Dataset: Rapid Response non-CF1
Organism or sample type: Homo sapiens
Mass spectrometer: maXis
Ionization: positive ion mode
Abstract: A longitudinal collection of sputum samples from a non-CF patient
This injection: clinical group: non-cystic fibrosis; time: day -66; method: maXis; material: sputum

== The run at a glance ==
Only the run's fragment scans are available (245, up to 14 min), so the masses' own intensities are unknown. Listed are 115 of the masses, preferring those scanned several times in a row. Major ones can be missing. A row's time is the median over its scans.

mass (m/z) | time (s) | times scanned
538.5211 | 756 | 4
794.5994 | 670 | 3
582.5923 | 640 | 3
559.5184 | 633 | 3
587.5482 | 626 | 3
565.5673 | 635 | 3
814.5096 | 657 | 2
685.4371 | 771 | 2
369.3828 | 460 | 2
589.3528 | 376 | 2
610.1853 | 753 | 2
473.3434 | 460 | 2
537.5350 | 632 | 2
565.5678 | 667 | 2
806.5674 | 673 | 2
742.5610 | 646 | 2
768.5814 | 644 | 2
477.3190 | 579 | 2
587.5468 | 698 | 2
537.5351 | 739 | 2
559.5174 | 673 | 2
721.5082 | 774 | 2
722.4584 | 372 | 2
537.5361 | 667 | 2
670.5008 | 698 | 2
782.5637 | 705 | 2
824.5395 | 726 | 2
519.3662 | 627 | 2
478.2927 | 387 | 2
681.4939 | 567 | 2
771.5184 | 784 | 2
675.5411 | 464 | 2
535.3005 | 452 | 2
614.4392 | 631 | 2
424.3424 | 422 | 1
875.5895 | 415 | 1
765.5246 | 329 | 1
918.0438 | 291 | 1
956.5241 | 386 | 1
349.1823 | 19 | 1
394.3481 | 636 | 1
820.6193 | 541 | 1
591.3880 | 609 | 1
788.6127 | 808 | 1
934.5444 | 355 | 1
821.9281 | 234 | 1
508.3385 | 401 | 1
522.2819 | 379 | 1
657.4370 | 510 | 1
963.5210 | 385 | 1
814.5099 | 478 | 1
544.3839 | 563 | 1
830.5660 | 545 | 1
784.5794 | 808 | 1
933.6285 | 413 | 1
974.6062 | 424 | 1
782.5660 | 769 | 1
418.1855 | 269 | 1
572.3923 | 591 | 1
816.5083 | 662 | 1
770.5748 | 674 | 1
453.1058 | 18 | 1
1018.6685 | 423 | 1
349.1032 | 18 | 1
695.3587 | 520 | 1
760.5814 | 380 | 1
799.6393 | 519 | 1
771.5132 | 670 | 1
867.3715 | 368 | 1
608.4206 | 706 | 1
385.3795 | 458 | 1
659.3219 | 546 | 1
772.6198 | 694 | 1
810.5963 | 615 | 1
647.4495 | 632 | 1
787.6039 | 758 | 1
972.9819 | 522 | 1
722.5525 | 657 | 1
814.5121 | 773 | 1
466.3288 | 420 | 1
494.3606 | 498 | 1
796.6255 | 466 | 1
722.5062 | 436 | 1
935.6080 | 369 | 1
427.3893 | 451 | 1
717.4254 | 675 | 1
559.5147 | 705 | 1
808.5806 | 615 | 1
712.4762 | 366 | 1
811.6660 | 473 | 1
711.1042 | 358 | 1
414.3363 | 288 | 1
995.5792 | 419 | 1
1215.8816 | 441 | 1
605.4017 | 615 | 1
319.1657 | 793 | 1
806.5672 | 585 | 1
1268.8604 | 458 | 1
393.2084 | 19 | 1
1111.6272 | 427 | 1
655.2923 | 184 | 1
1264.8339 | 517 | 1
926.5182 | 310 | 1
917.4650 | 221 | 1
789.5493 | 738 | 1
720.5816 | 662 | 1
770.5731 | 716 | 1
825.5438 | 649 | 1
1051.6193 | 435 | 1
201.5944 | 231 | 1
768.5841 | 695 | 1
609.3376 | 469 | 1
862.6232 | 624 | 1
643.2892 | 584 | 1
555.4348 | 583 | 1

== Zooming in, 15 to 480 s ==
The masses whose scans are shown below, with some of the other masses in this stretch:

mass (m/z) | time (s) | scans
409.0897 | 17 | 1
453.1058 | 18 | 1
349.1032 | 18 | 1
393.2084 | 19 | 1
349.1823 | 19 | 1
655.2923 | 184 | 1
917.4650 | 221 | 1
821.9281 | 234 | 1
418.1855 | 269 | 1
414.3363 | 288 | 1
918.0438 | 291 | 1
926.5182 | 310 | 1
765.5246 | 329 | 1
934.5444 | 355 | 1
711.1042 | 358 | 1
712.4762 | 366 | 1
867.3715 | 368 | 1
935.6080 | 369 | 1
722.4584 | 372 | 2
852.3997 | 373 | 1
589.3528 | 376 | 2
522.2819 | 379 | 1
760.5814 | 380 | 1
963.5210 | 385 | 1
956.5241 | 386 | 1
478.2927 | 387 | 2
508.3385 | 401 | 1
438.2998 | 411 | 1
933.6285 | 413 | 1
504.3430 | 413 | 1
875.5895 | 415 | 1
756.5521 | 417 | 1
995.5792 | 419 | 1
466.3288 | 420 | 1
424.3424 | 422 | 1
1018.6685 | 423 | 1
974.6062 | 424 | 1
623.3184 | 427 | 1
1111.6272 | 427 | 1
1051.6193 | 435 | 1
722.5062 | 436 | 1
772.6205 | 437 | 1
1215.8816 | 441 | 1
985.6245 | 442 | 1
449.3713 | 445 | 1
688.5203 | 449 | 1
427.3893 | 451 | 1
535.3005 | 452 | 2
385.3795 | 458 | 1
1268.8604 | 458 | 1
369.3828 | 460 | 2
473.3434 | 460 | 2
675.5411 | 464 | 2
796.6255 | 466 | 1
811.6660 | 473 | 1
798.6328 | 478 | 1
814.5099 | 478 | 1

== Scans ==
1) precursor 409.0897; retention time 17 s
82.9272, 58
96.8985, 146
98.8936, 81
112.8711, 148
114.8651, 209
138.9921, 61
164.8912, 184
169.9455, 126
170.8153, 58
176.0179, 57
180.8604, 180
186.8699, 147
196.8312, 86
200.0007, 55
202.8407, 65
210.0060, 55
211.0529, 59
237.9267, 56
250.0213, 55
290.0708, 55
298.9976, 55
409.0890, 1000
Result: Likely inorganic or metal-containing ion.

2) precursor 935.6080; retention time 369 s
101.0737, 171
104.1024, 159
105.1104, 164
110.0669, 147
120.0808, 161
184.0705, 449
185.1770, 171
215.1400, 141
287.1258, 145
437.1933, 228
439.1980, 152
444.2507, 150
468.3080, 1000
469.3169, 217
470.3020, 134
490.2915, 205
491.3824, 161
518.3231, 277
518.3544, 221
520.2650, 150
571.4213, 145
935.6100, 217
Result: Tentative composition C44H93N2O14P2+. Another ion of the same compound would help confirm this.
Fragment ions:
- 120.0808 C8H10N+
- 215.1400 C10H19N2O3+
- 935.6100 C44H93N2O14P2+ (precursor)

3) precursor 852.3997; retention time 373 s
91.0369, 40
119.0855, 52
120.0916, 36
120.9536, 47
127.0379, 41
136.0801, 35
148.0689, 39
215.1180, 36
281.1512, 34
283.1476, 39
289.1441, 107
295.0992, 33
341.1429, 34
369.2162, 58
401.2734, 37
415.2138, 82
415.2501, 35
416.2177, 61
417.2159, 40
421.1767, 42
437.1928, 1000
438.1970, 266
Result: Tentative composition C48H60NaO12+. What was isolated is the M+1 isotope of that ion.

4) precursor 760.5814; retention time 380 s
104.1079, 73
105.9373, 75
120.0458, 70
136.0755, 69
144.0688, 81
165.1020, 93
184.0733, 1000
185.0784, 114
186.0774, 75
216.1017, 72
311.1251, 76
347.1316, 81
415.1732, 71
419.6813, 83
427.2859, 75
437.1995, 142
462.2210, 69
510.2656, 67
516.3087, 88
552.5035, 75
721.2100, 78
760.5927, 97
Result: Likely the lipid PC 34:1 (C42H82NO8P, [M+H]+).
Fragment ions:
- 136.0755 C8H10NO+
- 216.1017 C13H14NO2+
- 311.1251 C12H24O7P+
- 760.5927 C42H83NO8P+ (precursor)

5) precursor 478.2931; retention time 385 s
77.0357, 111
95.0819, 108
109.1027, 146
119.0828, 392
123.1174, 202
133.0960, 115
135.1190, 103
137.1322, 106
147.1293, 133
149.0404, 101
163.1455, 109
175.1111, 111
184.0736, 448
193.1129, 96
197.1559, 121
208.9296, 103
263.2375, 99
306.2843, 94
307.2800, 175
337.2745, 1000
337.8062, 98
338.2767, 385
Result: Ion formula C23H45NO7P+; adduct and structure open. Class: Glycerophospholipids.
Fragment ions:
- 123.1174 C9H15+
- 137.1322 C10H17+
- 175.1111 C12H15O+
- 263.2375 C18H31O+
- 337.2745 C21H37O3+

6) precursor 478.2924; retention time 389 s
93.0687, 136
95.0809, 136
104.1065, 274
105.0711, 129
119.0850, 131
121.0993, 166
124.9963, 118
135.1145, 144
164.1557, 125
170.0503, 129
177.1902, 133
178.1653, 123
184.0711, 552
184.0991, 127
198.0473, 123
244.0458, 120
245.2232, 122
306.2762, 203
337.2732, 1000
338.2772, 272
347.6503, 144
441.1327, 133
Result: Ion formula C23H45NO7P+; adduct and structure open.

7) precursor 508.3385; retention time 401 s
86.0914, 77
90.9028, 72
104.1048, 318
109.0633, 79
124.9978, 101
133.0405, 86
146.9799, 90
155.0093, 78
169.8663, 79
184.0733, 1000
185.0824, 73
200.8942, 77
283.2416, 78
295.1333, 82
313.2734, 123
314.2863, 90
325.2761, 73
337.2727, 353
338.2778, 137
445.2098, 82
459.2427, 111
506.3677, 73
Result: A weak lead: LPC 17:1, C25H50NO7P, [M+H]+.
Fragment ions:
- 155.0093 C3H8O5P+
- 313.2734 C19H37O3+
- 337.2727 C21H37O3+

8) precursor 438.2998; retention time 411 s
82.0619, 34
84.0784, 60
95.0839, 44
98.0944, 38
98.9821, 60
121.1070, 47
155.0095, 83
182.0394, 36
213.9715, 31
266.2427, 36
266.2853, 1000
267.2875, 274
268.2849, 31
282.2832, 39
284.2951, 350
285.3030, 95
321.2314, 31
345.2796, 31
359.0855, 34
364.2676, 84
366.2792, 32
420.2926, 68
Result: Ion C21H45NO6P+, likely [M+H]+ of C21H44NO6P; structure open. Class: Glycerophospholipids.
Fragment ions:
- 155.0095 C3H8O5P+
- 266.2853 C18H36N+
- 284.2951 C18H38NO+

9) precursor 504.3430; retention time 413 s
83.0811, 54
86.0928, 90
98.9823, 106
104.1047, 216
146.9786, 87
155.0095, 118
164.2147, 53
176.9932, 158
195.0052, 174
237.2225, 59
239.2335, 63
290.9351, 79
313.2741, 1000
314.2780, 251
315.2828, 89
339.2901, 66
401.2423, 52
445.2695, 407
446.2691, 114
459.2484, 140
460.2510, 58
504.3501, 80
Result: A weak lead: LPC O-16:0, C24H52NO6P, [M+Na]+. A better scan would help confirm this.
Fragment ions:
- 313.2741 C19H37O3+
- 339.2901 C21H39O3+
- 401.2423 C19H39NaO5P+
- 445.2695 C21H43NaO6P+ (loss of C3H9N)

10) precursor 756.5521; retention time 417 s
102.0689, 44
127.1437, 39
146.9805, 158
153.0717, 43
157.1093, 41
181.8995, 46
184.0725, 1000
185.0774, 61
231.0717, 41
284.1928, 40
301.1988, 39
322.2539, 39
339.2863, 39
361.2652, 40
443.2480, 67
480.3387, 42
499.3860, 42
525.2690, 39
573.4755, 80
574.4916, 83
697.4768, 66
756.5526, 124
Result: Ion C42H79NO8P+, likely [M+H]+ of C42H78NO8P; structure open.
Fragment ions:
- 574.4916 C33H69NO4P+
- 697.4768 C39H70O8P+ (loss of C3H9N)
- 756.5526 C42H79NO8P+ (precursor)

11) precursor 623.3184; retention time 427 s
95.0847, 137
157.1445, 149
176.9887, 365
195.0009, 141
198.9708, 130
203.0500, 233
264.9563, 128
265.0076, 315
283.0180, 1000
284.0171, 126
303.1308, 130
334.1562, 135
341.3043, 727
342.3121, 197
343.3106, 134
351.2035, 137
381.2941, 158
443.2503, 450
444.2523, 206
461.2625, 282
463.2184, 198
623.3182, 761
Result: Likely the lipid LPI 18:0 (C27H53O12P, [M+Na]+).
Fragment ions:
- 95.0847 C7H11+
- 265.0076 C6H11NaO8P+
- 283.0180 C6H13NaO9P+
- 334.1562 C22H22O3+•
- 341.3043 C21H41O3+
- 351.2035 C18H33NaO3P+
- 461.2625 C21H43NaO7P+
- 623.3182 C27H53NaO12P+ (precursor)

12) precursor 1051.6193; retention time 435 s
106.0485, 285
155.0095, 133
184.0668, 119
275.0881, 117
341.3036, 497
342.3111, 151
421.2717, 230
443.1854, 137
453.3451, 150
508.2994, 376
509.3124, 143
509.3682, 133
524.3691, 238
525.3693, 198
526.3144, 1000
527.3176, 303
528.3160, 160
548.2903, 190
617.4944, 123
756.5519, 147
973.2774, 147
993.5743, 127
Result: Tentative composition C48H97N2O18P2+. Another ion of the same compound would help confirm this.

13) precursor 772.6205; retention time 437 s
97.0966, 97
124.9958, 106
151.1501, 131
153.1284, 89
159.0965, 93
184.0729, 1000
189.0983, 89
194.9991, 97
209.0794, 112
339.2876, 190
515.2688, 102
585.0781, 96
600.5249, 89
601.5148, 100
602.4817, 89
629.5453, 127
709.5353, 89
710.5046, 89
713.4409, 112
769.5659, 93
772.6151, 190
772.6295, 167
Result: Likely the lipid PC O-36:2 (C44H86NO7P, [M+H]+).
Fragment ions:
- 209.0794 C11H13O4+
- 339.2876 C21H39O3+
- 772.6151 C44H87NO7P+ (precursor)
- 772.6295 C44H87NO7P+ (precursor)

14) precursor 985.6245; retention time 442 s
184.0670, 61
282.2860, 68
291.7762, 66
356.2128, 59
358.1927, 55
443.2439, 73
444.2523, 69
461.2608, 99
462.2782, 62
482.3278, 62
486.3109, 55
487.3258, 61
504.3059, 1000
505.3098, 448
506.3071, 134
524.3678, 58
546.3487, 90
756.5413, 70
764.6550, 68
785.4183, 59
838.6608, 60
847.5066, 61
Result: A weak lead: LPE 18:0, C23H48NO7P, [2M+Na]+. Another ion of the same compound would help confirm this.

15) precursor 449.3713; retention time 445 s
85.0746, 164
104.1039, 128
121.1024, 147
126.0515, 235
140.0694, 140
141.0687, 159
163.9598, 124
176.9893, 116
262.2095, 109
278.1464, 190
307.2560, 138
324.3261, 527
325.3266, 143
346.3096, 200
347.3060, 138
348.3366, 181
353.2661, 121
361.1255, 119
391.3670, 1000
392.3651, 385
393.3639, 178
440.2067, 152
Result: Tentative composition C25H50N2NaO3+. Another ion of the same compound would help confirm this.

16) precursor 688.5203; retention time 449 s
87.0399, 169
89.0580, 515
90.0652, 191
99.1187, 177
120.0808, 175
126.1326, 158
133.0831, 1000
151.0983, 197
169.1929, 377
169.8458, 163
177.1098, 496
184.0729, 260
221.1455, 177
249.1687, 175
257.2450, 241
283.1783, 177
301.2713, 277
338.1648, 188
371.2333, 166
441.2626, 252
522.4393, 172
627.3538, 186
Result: Tentative composition C34H74NO12+. The call may need more than this one scan. Some main peaks are unassigned, so the spectrum may be mixed.

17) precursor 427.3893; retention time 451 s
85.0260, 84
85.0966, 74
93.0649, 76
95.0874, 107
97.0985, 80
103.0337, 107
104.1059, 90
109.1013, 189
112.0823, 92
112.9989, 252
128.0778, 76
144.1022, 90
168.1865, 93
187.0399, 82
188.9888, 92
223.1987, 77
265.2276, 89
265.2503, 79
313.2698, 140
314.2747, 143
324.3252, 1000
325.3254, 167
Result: Ion formula C25H51N2O3+; adduct and structure open.
Candidates for C25H50N2O3 [M+H]+, with the chance of each:
- carboxymethyl-dimethyl-[3-(octadecanoylamino)propyl]azanium, CCCCCCCCCCCCCCCCCC(=O)NCCC[N+](C)(C)CC(=O)[O-] (46%)
- CC(C)CCCCCCCCCCCCCCC(=O)NCCC[N+](C)(C)CC(=O)[O-] (14%)
- not listed (40%)
Fragment ions:
- 93.0649 C2H9N2O2+
- 104.1059 C5H14NO+
- 109.1013 C8H13+
- 144.1022 C7H14NO2+
- 324.3252 C21H42NO+

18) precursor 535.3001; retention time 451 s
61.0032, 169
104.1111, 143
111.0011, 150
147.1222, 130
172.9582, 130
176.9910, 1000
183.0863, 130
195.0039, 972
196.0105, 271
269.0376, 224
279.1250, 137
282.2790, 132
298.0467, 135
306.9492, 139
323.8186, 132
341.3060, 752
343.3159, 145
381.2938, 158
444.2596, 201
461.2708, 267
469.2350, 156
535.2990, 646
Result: Likely the lipid LPG 18:0 (C24H49O9P, [M+Na]+). A better scan would help confirm this.
Fragment ions:
- 176.9910 C3H7NaO5P+
- 183.0863 C6H15O6+
- 341.3060 C21H41O3+
- 535.2990 C24H49NaO9P+ (precursor)

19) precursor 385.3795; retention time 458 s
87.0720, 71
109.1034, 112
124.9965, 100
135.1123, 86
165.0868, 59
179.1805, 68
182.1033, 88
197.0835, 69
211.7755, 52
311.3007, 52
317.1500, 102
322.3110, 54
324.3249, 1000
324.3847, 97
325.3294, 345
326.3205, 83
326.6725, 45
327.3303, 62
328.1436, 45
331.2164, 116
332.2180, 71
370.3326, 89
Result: Ion formula C23H49N2O2+; adduct and structure open. A better scan would help confirm this.
Fragment ions:
- 135.1123 C5H15N2O2+
- 322.3110 C21H40NO+
- 324.3249 C21H42NO+ (loss of C2H7NO)

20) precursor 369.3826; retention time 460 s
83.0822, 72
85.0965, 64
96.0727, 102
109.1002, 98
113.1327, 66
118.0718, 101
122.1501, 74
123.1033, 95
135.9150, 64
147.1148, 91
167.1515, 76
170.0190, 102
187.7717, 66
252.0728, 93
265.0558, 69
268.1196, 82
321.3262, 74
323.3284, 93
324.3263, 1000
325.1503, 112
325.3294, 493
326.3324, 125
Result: Tentative composition C23H49N2O+.

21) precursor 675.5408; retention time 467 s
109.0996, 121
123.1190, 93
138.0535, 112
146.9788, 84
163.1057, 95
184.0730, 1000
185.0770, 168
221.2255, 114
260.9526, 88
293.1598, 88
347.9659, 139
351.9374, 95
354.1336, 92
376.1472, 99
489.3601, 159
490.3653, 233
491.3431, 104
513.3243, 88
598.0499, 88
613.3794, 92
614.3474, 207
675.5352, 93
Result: Ion C37H76N2O6P+, likely [M+H]+ of C37H75N2O6P; structure open.
Fragment ions:
- 221.2255 C16H29+
- 490.3653 C26H53NO5P+
- 675.5352 C37H76N2O6P+ (precursor)

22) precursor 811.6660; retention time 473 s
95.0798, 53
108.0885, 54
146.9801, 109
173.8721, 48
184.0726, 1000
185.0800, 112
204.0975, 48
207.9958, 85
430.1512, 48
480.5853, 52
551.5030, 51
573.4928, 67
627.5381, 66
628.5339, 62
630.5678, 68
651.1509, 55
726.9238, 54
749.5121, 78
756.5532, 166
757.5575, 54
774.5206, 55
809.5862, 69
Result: Ion C47H92N2O6P+, likely [M+H]+ of C47H91N2O6P; structure open.

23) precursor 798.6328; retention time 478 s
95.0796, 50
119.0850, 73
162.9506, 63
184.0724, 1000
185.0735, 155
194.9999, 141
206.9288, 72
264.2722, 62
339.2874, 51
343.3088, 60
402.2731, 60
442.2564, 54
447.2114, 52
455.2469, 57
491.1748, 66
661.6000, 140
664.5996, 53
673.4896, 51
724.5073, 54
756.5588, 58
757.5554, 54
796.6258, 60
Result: A weak lead: PC O-38:3, C46H88NO7P, [M+H]+.
Fragment ions:
- 119.0850 C9H11+
- 339.2874 C21H39O3+

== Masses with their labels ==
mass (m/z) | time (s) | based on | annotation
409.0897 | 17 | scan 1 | probably an inorganic or metal-containing ion
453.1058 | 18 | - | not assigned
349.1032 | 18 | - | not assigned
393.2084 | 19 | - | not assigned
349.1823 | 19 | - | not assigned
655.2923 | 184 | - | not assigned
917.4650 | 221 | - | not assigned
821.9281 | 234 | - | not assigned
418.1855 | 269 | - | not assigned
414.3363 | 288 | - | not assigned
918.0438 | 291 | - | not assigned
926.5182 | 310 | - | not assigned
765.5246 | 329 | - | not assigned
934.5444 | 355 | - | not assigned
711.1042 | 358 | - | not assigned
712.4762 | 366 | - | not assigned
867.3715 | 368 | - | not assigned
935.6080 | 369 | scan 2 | tentatively C44H93N2O14P2+
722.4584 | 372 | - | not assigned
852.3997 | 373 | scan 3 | perhaps an isotope peak of C48H60NaO12+
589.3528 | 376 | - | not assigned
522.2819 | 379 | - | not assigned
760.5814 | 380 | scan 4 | likely PC 34:1, C42H82NO8P [M+H]+
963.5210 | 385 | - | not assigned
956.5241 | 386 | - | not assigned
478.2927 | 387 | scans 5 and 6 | C23H45NO7P+
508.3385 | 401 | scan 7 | tentatively LPC 17:1, C25H50NO7P [M+H]+
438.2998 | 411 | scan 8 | probably C21H44NO6P [M+H]+
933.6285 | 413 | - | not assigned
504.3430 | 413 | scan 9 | tentatively LPC O-16:0, C24H52NO6P [M+Na]+
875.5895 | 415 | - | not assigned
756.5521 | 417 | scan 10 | probably C42H78NO8P [M+H]+
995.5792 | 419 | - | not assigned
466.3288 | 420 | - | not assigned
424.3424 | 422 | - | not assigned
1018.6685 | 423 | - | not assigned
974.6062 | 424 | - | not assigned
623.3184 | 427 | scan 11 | likely LPI 18:0, C27H53O12P [M+Na]+
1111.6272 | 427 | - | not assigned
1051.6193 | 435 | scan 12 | tentatively C48H97N2O18P2+
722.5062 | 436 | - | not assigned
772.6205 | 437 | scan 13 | likely PC O-36:2, C44H86NO7P [M+H]+
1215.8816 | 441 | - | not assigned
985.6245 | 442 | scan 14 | tentatively LPE 18:0, C23H48NO7P [2M+Na]+
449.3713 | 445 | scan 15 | tentatively C25H50N2NaO3+
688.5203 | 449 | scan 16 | tentatively C34H74NO12+ (the spectrum may be mixed)
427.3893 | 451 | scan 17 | C25H51N2O3+
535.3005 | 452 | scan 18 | likely LPG 18:0, C24H49O9P [M+Na]+
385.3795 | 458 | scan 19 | probably C23H49N2O2+
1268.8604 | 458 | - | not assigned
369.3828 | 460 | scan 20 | tentatively C23H49N2O+
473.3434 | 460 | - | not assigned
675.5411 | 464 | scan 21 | probably C37H75N2O6P [M+H]+
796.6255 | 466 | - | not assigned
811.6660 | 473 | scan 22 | probably C47H91N2O6P [M+H]+
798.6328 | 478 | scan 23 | tentatively PC O-38:3, C46H88NO7P [M+H]+
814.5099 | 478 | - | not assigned